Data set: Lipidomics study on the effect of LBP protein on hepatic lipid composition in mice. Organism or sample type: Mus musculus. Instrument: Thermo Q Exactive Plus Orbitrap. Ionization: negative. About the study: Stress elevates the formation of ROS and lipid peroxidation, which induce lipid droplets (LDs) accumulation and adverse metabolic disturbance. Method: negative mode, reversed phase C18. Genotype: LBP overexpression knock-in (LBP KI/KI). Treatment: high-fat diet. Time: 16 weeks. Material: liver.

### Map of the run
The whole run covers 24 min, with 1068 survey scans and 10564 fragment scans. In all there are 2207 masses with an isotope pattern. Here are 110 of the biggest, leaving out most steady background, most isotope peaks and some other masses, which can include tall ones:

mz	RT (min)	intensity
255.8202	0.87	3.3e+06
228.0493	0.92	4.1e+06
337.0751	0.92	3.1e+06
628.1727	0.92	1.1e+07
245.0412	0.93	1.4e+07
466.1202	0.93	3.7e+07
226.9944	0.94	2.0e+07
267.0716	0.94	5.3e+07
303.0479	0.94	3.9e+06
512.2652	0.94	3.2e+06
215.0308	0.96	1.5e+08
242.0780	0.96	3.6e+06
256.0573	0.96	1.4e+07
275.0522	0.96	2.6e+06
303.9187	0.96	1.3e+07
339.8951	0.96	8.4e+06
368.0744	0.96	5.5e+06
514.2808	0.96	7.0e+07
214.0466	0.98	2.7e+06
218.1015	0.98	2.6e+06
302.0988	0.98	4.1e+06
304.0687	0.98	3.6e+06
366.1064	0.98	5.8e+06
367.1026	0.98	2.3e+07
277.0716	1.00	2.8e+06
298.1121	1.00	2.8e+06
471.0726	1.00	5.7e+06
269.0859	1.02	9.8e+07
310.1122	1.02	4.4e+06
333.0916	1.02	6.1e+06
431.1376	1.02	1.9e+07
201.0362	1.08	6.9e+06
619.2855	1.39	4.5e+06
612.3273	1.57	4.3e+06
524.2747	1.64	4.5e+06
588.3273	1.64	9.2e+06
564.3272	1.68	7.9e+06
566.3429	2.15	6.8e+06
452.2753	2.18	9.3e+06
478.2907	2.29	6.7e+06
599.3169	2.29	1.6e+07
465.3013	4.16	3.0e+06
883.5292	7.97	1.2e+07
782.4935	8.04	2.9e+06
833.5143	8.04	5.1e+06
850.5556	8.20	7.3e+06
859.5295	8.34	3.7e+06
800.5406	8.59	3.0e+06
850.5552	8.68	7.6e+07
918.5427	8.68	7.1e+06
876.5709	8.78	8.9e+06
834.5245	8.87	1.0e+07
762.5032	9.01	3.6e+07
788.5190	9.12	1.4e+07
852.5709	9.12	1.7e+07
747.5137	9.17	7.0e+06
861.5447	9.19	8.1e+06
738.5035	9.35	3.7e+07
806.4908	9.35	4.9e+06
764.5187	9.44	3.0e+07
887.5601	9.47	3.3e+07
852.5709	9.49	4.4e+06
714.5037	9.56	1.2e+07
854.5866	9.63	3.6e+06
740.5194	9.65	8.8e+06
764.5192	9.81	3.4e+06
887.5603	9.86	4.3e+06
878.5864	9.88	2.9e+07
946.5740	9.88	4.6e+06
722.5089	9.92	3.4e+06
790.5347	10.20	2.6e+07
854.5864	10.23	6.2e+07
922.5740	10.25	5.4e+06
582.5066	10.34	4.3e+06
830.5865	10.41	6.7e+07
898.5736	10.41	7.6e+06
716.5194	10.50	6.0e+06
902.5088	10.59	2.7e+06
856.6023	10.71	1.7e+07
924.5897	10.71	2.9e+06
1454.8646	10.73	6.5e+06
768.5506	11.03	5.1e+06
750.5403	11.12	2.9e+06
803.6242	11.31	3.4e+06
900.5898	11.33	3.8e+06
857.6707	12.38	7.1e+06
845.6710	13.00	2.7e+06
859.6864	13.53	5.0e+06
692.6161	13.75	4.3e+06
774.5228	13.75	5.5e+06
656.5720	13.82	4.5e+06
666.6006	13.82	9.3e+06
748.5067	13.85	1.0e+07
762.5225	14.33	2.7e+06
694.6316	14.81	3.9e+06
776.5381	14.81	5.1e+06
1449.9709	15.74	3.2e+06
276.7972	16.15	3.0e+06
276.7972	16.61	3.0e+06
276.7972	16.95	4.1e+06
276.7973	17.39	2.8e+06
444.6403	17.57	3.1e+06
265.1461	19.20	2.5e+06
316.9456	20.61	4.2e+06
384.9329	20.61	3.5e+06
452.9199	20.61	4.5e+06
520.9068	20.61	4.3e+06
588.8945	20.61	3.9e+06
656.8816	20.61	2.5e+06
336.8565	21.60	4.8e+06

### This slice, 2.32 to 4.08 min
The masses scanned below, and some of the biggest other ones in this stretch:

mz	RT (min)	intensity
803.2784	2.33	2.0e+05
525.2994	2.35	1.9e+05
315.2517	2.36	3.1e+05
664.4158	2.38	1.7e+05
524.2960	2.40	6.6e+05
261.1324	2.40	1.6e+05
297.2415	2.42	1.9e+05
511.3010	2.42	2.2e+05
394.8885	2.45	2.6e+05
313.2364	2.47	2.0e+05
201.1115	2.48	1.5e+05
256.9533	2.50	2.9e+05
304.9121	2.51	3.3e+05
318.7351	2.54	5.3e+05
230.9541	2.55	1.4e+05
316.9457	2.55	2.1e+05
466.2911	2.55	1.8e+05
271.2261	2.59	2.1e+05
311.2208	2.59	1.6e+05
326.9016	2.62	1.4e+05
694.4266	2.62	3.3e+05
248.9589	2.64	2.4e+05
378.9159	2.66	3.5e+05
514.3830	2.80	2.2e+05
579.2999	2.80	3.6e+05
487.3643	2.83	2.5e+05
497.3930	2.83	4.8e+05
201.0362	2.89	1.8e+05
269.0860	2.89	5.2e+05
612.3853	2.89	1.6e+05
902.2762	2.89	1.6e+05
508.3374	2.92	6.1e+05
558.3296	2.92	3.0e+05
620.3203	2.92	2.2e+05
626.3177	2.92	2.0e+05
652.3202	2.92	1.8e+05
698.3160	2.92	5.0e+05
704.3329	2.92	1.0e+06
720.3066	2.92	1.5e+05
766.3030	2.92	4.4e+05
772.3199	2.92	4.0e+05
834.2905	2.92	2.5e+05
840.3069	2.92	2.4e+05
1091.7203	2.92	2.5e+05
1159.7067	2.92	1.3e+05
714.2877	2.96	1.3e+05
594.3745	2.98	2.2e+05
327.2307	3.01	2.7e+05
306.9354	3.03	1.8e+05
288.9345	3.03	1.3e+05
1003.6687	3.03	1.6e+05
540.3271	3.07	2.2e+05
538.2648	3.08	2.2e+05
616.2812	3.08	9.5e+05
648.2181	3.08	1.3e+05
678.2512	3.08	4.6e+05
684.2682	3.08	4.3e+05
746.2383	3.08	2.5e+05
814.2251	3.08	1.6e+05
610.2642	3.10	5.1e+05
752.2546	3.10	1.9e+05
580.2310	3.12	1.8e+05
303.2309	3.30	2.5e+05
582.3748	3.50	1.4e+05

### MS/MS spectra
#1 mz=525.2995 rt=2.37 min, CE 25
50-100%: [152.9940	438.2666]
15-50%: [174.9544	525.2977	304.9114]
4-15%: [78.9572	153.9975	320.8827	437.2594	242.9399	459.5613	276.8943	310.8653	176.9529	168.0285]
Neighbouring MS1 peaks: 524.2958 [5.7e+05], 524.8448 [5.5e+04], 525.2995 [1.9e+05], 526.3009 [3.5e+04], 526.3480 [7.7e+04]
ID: Ion formula C24H47NO9P-; adduct and structure open. What was isolated is the M+1 isotope of that ion.

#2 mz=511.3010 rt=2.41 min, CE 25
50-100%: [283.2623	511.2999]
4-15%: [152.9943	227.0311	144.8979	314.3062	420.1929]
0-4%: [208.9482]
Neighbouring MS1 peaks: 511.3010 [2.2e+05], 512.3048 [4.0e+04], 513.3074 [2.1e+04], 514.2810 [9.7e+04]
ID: Fragments are those of a lysophosphatidylglycerol. Mass fits LPG 18:0, C24H49O9P, as [M-H]-. Branching and the place of the chain on the backbone are not determined.
Annotated peaks: 152.9943: C3H6O5P-; 227.0311: C6H12O7P-; 283.2623: C18H35O2-; 511.2999: C24H48O9P- precursor

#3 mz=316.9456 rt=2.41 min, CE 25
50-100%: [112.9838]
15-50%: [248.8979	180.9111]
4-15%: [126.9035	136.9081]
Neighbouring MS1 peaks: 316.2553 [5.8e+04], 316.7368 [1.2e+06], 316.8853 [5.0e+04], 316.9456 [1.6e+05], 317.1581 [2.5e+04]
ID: Likely inorganic or metal-containing ion. Confidence 0.80. The spectrum may be mixed.

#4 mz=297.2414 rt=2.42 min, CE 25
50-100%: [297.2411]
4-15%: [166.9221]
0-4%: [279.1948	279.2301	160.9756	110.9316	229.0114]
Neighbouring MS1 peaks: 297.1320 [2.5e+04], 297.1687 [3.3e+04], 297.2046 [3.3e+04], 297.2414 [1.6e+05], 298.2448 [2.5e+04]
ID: Ion formula probably C18H33O3-. A better scan would help confirm this.

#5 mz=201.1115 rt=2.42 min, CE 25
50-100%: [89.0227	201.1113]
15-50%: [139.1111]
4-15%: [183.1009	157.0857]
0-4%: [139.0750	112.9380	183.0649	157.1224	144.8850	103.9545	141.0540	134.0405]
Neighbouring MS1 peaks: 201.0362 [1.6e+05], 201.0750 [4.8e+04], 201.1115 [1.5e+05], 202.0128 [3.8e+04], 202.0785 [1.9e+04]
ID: Ion formula probably C10H17O4-. Some main peaks are unassigned, so the spectrum may be mixed. The spectrum may be mixed.

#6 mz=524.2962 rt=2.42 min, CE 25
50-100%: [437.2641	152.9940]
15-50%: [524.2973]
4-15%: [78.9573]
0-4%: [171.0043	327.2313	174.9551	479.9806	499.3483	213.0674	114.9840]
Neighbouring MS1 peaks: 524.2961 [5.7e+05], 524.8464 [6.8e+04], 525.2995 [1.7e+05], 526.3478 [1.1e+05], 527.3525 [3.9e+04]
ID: Ion formula C24H47NO9P-; adduct and structure open. Confidence 1.00. Class: Glycerophospholipids.
Annotated peaks: 152.9940: C3H6O5P-; 437.2641: C21H42O7P- (C3H5NO2 lost); 524.2973: C24H47NO9P- precursor

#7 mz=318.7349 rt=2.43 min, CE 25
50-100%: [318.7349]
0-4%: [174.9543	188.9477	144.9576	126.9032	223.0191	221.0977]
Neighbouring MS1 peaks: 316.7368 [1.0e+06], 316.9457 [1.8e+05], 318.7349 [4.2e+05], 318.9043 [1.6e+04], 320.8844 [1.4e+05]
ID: Likely inorganic or metal-containing ion. Confidence 0.80.

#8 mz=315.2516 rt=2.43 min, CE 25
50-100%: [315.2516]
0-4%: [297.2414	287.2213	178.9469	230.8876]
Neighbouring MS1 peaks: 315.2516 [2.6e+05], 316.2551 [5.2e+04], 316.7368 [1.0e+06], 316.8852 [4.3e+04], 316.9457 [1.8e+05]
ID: Ion formula C18H35O4-; adduct and structure open. A better scan would help confirm this. Confidence 0.90.
Annotated peaks: 287.2213: C16H31O4- (C2H4 lost); 297.2414: C18H33O3- (H2O lost); 315.2516: C18H35O4- precursor

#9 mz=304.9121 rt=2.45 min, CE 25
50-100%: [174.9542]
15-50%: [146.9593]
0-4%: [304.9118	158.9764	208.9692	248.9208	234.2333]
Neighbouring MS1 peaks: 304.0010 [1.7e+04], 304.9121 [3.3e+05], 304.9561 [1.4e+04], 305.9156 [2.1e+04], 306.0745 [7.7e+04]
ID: Likely inorganic or metal-containing ion. A better scan would help confirm this. Confidence 0.78.

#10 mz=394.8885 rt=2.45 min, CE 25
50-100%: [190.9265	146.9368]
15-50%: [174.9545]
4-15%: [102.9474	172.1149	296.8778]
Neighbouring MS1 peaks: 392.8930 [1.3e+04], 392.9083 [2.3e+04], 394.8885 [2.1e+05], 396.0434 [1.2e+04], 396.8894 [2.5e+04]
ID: Likely inorganic or metal-containing ion. Confidence 0.80.

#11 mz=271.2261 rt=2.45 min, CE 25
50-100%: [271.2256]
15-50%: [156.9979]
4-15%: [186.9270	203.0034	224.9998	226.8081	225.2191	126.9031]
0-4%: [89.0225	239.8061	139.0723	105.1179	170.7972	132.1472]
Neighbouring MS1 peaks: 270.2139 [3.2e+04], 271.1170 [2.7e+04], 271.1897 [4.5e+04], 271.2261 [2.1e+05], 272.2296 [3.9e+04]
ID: Ion formula C16H31O3-; adduct and structure open. A better scan would help confirm this.

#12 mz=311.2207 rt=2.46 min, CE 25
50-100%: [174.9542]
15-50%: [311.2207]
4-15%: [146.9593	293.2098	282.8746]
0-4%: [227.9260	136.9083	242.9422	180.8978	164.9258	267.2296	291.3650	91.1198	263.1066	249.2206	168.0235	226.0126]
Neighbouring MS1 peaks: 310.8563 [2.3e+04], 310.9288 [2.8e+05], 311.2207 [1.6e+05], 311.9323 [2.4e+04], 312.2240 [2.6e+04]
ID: Ion formula probably C18H31O4-. Some main peaks are unassigned, so the spectrum may be mixed. The spectrum may be mixed.

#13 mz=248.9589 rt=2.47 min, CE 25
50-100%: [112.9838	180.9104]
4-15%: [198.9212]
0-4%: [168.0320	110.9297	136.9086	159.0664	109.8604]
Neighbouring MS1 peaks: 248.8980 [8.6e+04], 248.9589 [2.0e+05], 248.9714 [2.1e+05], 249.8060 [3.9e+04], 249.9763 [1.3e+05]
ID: Likely inorganic or metal-containing ion. Confidence 0.80. The spectrum may be mixed.

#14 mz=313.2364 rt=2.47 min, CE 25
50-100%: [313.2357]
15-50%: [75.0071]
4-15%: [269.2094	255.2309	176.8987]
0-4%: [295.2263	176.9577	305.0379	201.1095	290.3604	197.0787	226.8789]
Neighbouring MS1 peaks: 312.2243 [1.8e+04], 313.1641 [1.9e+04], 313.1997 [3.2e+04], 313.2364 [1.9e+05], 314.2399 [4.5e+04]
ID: Ion formula probably C18H33O4-.

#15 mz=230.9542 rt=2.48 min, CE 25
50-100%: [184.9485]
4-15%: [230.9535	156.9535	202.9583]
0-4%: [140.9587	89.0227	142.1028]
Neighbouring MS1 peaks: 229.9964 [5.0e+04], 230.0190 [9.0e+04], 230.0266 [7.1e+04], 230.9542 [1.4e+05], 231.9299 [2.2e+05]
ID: Likely inorganic or metal-containing ion. Confidence 0.80.

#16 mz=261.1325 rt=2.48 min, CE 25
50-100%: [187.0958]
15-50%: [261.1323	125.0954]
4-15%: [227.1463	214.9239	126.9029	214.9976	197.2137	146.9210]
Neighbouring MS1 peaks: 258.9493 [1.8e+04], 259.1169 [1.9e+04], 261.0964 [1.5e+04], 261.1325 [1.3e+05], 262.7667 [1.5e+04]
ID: Ion formula probably C12H21O6-. A better scan would help confirm this. Confidence 0.73.
Annotated peaks: 125.0954: C8H13O- (C4H8O5 lost); 187.0958: C9H15O4- (C3H6O2 lost); 261.1323: C12H21O6- precursor

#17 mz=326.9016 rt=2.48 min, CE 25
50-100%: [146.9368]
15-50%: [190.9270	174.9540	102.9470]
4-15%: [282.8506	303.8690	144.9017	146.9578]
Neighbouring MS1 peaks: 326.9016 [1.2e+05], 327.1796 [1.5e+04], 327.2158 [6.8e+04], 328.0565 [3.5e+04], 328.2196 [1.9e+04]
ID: Likely inorganic or metal-containing ion. Confidence 0.80.

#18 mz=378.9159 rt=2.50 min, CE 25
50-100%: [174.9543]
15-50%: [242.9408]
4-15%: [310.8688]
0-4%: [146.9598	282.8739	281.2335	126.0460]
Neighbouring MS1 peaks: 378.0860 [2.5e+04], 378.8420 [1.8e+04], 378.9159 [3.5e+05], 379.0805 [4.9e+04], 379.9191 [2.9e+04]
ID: Likely inorganic or metal-containing ion. Confidence 0.80.

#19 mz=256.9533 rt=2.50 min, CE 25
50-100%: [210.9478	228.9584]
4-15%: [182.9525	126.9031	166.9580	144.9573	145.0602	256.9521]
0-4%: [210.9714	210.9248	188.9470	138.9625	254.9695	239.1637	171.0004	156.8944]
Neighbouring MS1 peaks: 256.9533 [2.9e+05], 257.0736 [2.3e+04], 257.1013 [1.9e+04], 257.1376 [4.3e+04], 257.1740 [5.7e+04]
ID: Likely inorganic or metal-containing ion. Confidence 0.80.

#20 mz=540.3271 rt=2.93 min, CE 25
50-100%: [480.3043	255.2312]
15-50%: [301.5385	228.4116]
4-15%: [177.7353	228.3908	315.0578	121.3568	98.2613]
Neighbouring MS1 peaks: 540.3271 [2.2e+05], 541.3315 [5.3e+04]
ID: Ion formula C25H51NO9P-; adduct and structure open. Confidence 1.00. Class: Glycerophospholipids.
Annotated peaks: 255.2312: C16H31O2-; 480.3043: C23H47NO7P- (C2H4O2 lost)

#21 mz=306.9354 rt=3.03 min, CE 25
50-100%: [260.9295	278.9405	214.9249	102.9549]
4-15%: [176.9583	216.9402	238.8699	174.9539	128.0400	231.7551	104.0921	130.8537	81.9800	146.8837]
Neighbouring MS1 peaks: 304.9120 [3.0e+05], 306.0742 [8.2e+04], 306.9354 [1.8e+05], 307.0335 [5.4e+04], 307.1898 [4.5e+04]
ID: Likely inorganic or metal-containing ion. Confidence 0.80.

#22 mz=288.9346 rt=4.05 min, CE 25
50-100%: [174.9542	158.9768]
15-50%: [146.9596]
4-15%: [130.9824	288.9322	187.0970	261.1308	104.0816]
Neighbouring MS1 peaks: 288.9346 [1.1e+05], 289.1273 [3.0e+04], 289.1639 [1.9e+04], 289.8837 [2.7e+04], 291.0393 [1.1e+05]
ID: Likely inorganic or metal-containing ion. Confidence 0.80.

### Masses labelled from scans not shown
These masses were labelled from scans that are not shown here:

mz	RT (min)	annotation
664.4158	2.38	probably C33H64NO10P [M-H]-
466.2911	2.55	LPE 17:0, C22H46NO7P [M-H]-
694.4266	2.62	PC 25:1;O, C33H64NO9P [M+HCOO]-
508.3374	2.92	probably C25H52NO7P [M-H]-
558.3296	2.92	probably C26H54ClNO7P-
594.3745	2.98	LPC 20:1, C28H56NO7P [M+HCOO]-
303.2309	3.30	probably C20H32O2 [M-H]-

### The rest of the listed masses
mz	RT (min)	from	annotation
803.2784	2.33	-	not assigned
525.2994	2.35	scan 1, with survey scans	probably an isotope peak of 524.2960
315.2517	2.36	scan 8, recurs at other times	probably C18H35O4- (perhaps background, or a peak's tail)
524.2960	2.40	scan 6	C24H47NO9P-
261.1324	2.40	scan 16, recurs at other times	tentatively C12H21O6- (perhaps background, or a peak's tail)
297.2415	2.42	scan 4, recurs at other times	tentatively C18H33O3- (perhaps background, or a peak's tail)
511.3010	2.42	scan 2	LPG 18:0, C24H49O9P [M-H]-
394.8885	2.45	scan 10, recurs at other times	probably an inorganic or metal-containing ion (perhaps background, or a peak's tail)
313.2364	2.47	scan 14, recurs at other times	tentatively C18H33O4- (perhaps background, or a peak's tail)
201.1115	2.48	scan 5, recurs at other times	tentatively C10H17O4- (the spectrum may be mixed) (perhaps background, or a peak's tail)
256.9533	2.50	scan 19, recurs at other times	probably an inorganic or metal-containing ion (perhaps background, or a peak's tail)
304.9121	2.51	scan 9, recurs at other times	probably an inorganic or metal-containing ion (perhaps background, or a peak's tail)
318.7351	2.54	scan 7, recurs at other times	probably an inorganic or metal-containing ion (perhaps background, or a peak's tail)
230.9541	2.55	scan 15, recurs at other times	probably an inorganic or metal-containing ion (perhaps background, or a peak's tail)
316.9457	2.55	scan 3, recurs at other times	probably an inorganic or metal-containing ion (perhaps background, or a peak's tail)
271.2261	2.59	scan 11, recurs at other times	probably C16H31O3- (perhaps background, or a peak's tail)
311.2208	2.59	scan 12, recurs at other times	tentatively C18H31O4- (the spectrum may be mixed) (perhaps background, or a peak's tail)
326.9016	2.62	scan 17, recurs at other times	probably an inorganic or metal-containing ion (perhaps background, or a peak's tail)
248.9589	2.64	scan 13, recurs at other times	probably an inorganic or metal-containing ion (perhaps background, or a peak's tail)
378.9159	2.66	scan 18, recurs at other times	probably an inorganic or metal-containing ion (perhaps background, or a peak's tail)
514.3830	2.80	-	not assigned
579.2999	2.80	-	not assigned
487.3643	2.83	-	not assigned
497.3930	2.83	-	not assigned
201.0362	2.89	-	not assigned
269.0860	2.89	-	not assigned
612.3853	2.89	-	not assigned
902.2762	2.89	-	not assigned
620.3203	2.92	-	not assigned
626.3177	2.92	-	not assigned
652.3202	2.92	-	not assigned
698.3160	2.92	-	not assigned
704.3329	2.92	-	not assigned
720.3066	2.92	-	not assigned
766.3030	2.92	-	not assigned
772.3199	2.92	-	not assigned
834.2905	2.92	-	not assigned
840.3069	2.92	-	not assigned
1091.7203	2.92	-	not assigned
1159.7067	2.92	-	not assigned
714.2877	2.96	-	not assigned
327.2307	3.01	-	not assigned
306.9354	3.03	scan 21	probably an inorganic or metal-containing ion
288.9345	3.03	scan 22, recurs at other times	probably an inorganic or metal-containing ion (perhaps background, or a peak's tail)
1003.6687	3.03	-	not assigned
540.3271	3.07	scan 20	C25H51NO9P-
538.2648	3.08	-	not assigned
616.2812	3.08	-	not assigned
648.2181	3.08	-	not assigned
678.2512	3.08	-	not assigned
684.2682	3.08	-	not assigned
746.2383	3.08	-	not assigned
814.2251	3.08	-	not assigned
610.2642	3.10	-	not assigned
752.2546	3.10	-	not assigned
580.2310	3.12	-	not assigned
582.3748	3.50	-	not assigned